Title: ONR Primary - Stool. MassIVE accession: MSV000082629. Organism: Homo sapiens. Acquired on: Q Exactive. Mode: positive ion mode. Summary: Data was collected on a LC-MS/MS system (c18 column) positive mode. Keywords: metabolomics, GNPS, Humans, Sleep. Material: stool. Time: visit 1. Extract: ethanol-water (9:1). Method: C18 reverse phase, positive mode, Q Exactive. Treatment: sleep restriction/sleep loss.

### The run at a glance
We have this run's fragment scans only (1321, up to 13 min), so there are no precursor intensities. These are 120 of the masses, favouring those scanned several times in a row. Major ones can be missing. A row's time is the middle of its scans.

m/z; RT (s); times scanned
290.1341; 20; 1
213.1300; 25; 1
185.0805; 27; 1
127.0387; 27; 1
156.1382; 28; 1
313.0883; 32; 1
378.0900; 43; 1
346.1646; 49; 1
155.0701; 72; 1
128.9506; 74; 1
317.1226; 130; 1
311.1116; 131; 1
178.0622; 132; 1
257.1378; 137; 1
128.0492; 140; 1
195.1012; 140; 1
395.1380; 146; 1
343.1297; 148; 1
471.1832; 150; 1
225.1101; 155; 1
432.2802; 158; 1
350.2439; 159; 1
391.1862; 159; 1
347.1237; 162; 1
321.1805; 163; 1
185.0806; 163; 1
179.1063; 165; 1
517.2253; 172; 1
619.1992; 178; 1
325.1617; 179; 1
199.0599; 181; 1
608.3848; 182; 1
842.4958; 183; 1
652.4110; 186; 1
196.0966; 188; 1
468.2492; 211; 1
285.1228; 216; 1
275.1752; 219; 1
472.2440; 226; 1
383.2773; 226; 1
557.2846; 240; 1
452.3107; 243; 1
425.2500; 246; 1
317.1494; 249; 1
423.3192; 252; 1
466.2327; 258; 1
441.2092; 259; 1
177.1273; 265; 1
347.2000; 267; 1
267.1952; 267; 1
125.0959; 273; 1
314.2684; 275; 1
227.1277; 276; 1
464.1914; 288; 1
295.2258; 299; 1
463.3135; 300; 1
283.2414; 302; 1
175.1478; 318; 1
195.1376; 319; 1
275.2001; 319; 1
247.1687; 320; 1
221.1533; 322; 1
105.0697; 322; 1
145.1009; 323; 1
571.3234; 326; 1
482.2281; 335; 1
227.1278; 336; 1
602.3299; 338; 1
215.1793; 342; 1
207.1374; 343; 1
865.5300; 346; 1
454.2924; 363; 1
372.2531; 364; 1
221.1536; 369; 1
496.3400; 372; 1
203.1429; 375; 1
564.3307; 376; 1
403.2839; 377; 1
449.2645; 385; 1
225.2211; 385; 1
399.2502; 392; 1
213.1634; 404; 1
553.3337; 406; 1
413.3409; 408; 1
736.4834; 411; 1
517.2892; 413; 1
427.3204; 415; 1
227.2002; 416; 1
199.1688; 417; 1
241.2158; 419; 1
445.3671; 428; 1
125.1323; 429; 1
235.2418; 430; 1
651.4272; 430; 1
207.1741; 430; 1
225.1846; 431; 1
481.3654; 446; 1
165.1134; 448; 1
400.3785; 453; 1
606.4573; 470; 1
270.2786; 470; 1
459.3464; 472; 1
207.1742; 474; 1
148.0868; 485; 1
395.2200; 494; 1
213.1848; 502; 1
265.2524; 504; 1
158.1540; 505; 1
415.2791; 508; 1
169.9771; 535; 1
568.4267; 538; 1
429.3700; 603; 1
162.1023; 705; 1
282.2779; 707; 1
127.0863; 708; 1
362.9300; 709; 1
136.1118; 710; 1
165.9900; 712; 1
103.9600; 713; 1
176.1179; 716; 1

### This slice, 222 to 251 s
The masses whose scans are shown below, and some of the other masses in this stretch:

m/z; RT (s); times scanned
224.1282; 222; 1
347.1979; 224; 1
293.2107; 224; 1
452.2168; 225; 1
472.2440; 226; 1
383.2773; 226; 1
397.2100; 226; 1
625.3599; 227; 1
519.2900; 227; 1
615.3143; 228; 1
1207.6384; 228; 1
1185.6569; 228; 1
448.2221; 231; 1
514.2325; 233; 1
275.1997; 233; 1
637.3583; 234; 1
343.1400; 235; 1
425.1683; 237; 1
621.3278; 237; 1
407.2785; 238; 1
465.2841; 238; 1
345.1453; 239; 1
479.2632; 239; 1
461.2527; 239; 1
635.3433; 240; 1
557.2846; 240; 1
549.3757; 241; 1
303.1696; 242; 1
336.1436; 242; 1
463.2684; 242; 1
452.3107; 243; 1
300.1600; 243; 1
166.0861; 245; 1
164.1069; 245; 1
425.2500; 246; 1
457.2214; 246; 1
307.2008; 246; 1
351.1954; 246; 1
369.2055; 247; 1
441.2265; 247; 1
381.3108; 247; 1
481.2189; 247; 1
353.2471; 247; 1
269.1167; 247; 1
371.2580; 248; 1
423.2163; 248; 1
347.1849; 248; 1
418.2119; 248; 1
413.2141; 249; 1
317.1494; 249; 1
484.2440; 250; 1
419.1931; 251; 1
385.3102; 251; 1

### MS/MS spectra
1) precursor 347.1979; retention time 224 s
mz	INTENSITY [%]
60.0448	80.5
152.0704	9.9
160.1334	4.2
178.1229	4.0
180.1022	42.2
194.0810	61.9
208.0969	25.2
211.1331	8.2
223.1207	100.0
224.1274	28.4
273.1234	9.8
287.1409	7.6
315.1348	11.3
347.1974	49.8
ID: Fragments with one fitting formula: 152.0704 C8H10NO2+, 60.0448 C2H6NO+.

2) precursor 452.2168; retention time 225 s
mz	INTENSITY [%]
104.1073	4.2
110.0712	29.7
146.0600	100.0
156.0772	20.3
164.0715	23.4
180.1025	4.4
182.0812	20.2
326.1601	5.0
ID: Ion formula probably C25H30N3O5+. Estimated probability 0.57.

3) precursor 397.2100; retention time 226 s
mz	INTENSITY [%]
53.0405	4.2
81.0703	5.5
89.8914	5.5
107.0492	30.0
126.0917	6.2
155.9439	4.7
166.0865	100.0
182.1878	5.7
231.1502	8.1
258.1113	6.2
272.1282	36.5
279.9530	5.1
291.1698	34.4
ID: Assigned ions: 291.1698 C16H23N2O3+, 272.1282 C16H18NO3+, 166.0865 C9H12NO2+. Ion formula probably C23H29N2O4+. Estimated probability 0.61.

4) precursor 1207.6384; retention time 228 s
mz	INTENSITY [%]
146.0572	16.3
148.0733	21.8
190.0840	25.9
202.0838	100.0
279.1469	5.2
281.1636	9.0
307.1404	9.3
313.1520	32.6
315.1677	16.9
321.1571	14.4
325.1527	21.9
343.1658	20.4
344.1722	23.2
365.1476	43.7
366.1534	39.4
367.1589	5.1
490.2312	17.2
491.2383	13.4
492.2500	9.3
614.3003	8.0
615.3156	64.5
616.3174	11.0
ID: Tentatively Urobilinogen, CCC1=C(C)C(Cc2[nH]c(Cc3[nH]c(CC4NC(=O)C(C)=C4CC)c(C)c3CCC(=O)O)c(CCC(=O)O)c2C)NC1=O (C33H44N4O6, [2M+Na]+). This ion alone may not settle the call. Estimated probability 0.58.

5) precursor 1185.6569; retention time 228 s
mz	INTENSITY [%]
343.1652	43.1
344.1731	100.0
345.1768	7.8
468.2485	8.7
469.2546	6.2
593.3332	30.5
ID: Elutes with scan 4, and the two masses fit one molecule, C33H44N4O6, as [2M+Na]+ there and [2M+H]+ here. Tentatively Urobilinogen, CCC1=C(C)C(Cc2[nH]c(Cc3[nH]c(CC4NC(=O)C(C)=C4CC)c(C)c3CCC(=O)O)c(CCC(=O)O)c2C)NC1=O (C33H44N4O6, [2M+H]+). This ion alone may not settle the call. Estimated probability 0.55.

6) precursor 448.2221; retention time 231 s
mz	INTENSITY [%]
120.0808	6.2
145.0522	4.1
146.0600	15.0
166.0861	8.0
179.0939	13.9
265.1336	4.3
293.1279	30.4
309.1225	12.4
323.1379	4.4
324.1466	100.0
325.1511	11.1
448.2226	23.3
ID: Ranked ion formulas (unconfirmed): C26H30N3O4+ 0.82. If right, neutral C26H29N3O4, [M+H]+. Under C26H30N3O4+: peaks explained: 309.1225 C18H17N2O3+, 293.1279 C18H17N2O2+, 166.0861 C9H12NO2+, 146.0600 C9H8NO+.

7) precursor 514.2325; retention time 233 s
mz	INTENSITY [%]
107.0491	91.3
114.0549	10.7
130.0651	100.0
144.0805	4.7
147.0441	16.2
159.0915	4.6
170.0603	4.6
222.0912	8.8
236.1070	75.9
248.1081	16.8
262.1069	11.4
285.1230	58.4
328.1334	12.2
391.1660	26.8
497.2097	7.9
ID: Assigned ions: 391.1660 C23H23N2O4+, 285.1230 C16H17N2O3+, 236.1070 C16H14NO+, 147.0441 C9H7O2+, 130.0651 C9H8N+, 107.0491 C7H7O+. C30H32N3O5+; most likely C30H31N3O5 as [M+H]+. No structure assigned. Estimated probability 0.71.

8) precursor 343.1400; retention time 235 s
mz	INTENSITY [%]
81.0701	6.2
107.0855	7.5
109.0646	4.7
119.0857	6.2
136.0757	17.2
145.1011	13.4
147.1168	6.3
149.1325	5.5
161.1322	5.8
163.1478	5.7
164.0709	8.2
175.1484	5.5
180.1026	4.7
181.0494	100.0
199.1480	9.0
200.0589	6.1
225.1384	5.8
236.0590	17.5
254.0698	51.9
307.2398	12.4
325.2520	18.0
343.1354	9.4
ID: Fragments with one fitting formula: 147.1168 C11H15+, 145.1011 C11H13+, 136.0757 C8H10NO+, 107.0855 C8H11+, 81.0701 C6H9+. Often a marker: 136.0757 (tyrosine immonium); isomers are possible.

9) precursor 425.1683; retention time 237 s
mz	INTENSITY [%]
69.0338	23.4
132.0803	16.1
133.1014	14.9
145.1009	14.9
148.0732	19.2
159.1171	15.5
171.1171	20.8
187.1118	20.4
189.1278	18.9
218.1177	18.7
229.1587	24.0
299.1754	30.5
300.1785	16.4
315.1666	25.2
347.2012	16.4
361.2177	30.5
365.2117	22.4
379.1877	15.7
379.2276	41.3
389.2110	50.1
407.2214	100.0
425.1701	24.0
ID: Fragments with one fitting formula: 171.1171 C13H15+, 159.1171 C12H15+, 145.1009 C11H13+, 132.0803 C9H10N+, 69.0338 C4H5O+.

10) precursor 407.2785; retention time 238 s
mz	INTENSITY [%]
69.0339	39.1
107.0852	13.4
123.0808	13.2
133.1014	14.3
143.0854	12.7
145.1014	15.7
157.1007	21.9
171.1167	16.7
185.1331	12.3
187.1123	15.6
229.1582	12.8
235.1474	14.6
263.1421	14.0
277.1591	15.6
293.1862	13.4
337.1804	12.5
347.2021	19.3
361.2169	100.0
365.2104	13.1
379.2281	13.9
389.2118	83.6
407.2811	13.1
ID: Assigned product ions: 171.1167 C13H15+, 157.1007 C12H13+, 69.0339 C4H5O+. Ion formula probably C24H39O5+.

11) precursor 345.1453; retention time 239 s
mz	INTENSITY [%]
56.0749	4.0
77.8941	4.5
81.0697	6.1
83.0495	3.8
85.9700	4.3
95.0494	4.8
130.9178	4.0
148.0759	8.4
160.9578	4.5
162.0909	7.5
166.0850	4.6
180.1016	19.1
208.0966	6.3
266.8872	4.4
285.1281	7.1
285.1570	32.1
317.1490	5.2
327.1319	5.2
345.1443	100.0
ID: Fragments with one fitting formula: 95.0494 C6H7O+, 83.0495 C5H7O+, 81.0697 C6H9+.

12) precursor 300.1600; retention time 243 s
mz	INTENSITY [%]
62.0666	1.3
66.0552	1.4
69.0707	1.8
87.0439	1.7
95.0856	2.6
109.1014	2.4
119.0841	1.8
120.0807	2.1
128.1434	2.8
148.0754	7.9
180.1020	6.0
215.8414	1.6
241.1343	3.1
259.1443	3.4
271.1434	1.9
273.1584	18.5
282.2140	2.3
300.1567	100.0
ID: Fragments with one fitting formula: 128.1434 C8H18N+, 120.0807 C8H10N+, 109.1014 C8H13+, 95.0856 C7H11+, 87.0439 C4H7O2+.

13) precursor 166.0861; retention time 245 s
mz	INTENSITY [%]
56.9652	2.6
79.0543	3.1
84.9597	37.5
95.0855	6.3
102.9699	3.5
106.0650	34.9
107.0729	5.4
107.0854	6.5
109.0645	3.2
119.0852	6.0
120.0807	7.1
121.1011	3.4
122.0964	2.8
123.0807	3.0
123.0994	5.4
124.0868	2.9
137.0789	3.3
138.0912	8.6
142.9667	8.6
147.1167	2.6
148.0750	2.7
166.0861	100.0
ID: Precursor loses CO to 138.0912, CH2O2 to 120.0807, C2H4O2 to 106.0650. Assigned product ions: 138.0912 C8H12NO+, 106.0650 C7H8N+. C9H12NO2+; most likely C9H11NO2 as [M+H]+. No structure assigned. Estimated probability 0.70.
Ranked candidates for C9H11NO2 [M+H]+: 3-(4-Aminophenyl)propionic acid, Nc1ccc(CCC(=O)O)cc1, p=0.13; something else, p=0.87

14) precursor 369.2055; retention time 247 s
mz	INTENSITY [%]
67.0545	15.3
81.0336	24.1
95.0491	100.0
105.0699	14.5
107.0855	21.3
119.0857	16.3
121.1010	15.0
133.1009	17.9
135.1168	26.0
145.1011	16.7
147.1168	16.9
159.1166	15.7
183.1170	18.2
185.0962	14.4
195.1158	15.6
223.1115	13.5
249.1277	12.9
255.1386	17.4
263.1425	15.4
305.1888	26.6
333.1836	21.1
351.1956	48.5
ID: The ion is C23H29O4+. Estimated probability 0.99.

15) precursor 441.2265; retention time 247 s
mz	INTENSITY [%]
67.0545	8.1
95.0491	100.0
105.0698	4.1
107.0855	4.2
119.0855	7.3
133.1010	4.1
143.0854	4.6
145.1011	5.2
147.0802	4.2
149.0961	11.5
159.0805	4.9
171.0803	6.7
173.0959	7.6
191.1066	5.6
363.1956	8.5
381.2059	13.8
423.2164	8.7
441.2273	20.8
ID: Fragment formulas: 381.2059 C24H29O4+, 95.0491 C6H7O+. The ion is C26H33O6+. Estimated probability 1.00.

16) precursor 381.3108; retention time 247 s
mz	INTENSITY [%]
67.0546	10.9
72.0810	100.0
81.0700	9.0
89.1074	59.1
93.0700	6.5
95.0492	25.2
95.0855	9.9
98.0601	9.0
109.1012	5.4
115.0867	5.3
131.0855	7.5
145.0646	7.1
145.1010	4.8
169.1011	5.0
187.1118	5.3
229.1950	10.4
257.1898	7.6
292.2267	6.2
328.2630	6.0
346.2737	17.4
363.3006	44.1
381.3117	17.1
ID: Assigned ions: 363.3006 C22H39N2O2+, 89.1074 C4H13N2+, 72.0810 C4H10N+. C22H41N2O3+; most likely C22H40N2O3 as [M+H]+. No structure assigned. Estimated probability 0.81.
Ranked candidates for C22H40N2O3 [M+H]+: CCCCCC(O)C=CC1CCC(=O)C1CCCCC(=O)NCCCCN (in silico), p=0.11; something else, p=0.89

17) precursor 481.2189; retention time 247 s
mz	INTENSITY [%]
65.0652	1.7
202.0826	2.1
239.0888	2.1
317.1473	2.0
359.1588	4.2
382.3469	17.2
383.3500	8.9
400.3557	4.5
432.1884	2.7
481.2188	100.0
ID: Ion formula probably C26H34NaO7+. This ion alone may not settle the call.

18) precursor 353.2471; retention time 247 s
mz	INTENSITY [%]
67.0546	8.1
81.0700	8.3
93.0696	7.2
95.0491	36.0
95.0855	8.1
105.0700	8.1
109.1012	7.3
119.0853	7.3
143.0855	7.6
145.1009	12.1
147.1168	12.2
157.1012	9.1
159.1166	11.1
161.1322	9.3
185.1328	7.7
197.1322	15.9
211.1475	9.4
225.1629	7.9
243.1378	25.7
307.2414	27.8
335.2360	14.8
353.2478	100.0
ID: Assigned ions: 335.2360 C24H31O+, 307.2414 C23H31+, 243.1378 C16H19O2+, 197.1322 C15H17+, 147.1168 C11H15+, 95.0491 C6H7O+. The ion is C24H33O2+. Estimated probability 1.00. Class: Steroids and steroid derivatives.

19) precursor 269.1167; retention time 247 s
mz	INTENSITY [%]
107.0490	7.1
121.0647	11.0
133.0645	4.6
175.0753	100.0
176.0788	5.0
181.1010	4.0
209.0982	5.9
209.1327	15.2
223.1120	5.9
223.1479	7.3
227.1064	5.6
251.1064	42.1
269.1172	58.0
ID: Assigned product ions: 251.1064 C17H15O2+, 175.0753 C11H11O2+. The ion is C17H17O3+. Estimated probability 1.00.

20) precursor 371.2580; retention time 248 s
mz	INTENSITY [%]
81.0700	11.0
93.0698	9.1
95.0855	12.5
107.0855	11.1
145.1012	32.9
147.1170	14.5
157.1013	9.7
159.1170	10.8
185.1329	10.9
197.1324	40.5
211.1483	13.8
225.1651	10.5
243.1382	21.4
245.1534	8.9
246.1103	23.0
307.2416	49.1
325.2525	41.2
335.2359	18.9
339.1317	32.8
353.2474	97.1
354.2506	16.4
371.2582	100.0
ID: Peaks explained: 353.2474 C24H33O2+, 325.2525 C23H33O+, 307.2416 C23H31+, 243.1382 C16H19O2+, 197.1324 C15H17+, 145.1012 C11H13+. The ion is C24H35O3+. Estimated probability 1.00.

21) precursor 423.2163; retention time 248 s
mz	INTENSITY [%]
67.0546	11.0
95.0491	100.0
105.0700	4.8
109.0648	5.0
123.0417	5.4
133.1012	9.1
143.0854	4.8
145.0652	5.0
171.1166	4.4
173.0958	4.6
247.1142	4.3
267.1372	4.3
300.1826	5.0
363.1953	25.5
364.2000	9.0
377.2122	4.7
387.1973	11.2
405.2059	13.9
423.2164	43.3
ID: Fragments: 405.2059 C26H29O4+, 363.1953 C24H27O3+, 133.1012 C10H13+, 109.0648 C7H9O+, 95.0491 C6H7O+, 67.0546 C5H7+. The ion is C26H31O5+. Estimated probability 0.99.

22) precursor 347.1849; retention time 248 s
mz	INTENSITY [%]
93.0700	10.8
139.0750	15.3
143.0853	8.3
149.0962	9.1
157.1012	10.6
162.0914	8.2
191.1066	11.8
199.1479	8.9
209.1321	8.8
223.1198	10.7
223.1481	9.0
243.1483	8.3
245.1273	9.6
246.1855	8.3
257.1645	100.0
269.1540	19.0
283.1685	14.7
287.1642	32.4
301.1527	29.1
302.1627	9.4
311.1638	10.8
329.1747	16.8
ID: Precursor loses H2O to 329.1747, 2 H2O to 311.1638, C2H4O2 to 287.1642, CH2O2 + H2O to 283.1685. Fragments with one fitting formula: 157.1012 C12H13+, 149.0962 C10H13O+, 143.0853 C11H11+, 93.0700 C7H9+.

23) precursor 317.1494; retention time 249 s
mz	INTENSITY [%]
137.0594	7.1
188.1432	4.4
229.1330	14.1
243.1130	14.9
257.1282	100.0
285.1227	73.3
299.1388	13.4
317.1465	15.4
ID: C17H21N2O4+; most likely C17H20N2O4 as [M+H]+. No structure assigned. Estimated probability 0.81.

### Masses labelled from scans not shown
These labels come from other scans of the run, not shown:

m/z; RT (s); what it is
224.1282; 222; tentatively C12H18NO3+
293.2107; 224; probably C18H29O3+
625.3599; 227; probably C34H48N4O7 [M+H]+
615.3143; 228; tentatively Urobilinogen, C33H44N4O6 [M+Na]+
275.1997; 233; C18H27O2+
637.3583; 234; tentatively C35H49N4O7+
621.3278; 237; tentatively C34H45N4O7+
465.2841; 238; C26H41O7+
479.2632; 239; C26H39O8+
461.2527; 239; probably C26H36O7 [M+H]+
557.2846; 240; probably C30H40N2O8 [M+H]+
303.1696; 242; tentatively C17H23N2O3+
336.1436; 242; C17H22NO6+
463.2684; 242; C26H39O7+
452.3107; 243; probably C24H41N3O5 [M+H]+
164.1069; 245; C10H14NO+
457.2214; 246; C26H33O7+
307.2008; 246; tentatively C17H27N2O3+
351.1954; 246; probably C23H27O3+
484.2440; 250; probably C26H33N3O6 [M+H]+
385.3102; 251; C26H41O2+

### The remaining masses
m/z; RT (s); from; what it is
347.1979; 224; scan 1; unknown
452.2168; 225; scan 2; tentatively C25H30N3O5+
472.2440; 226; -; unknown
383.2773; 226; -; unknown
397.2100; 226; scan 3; tentatively C23H29N2O4+
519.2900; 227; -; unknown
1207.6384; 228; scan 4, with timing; probably [2M+Na]+ of the molecule that gives 615.3143 (tentatively Urobilinogen)
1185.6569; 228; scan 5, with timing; probably [2M+H]+ of the molecule that gives 615.3143 (tentatively Urobilinogen)
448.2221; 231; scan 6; unknown
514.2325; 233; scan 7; probably C30H31N3O5 [M+H]+
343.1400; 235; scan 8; unknown
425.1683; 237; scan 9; unknown
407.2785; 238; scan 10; tentatively C24H39O5+
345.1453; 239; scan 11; unknown
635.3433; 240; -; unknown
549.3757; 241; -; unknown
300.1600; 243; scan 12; unknown
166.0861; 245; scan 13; probably C9H11NO2 [M+H]+
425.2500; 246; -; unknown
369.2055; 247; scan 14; C23H29O4+
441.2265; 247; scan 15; C26H33O6+
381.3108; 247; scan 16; probably C22H40N2O3 [M+H]+
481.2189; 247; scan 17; tentatively C26H34NaO7+
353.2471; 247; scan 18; C24H33O2+
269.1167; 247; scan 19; C17H17O3+
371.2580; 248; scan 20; C24H35O3+
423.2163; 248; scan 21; C26H31O5+
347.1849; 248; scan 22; unknown
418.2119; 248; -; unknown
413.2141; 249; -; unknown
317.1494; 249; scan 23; probably C17H20N2O4 [M+H]+
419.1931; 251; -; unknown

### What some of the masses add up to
- At 228 s, 3 masses probably come from one molecule, tentatively Urobilinogen (C33H44N4O6): 615.3143 [M+Na]+, 1185.6569 [2M+H]+ and 1207.6384 [2M+Na]+.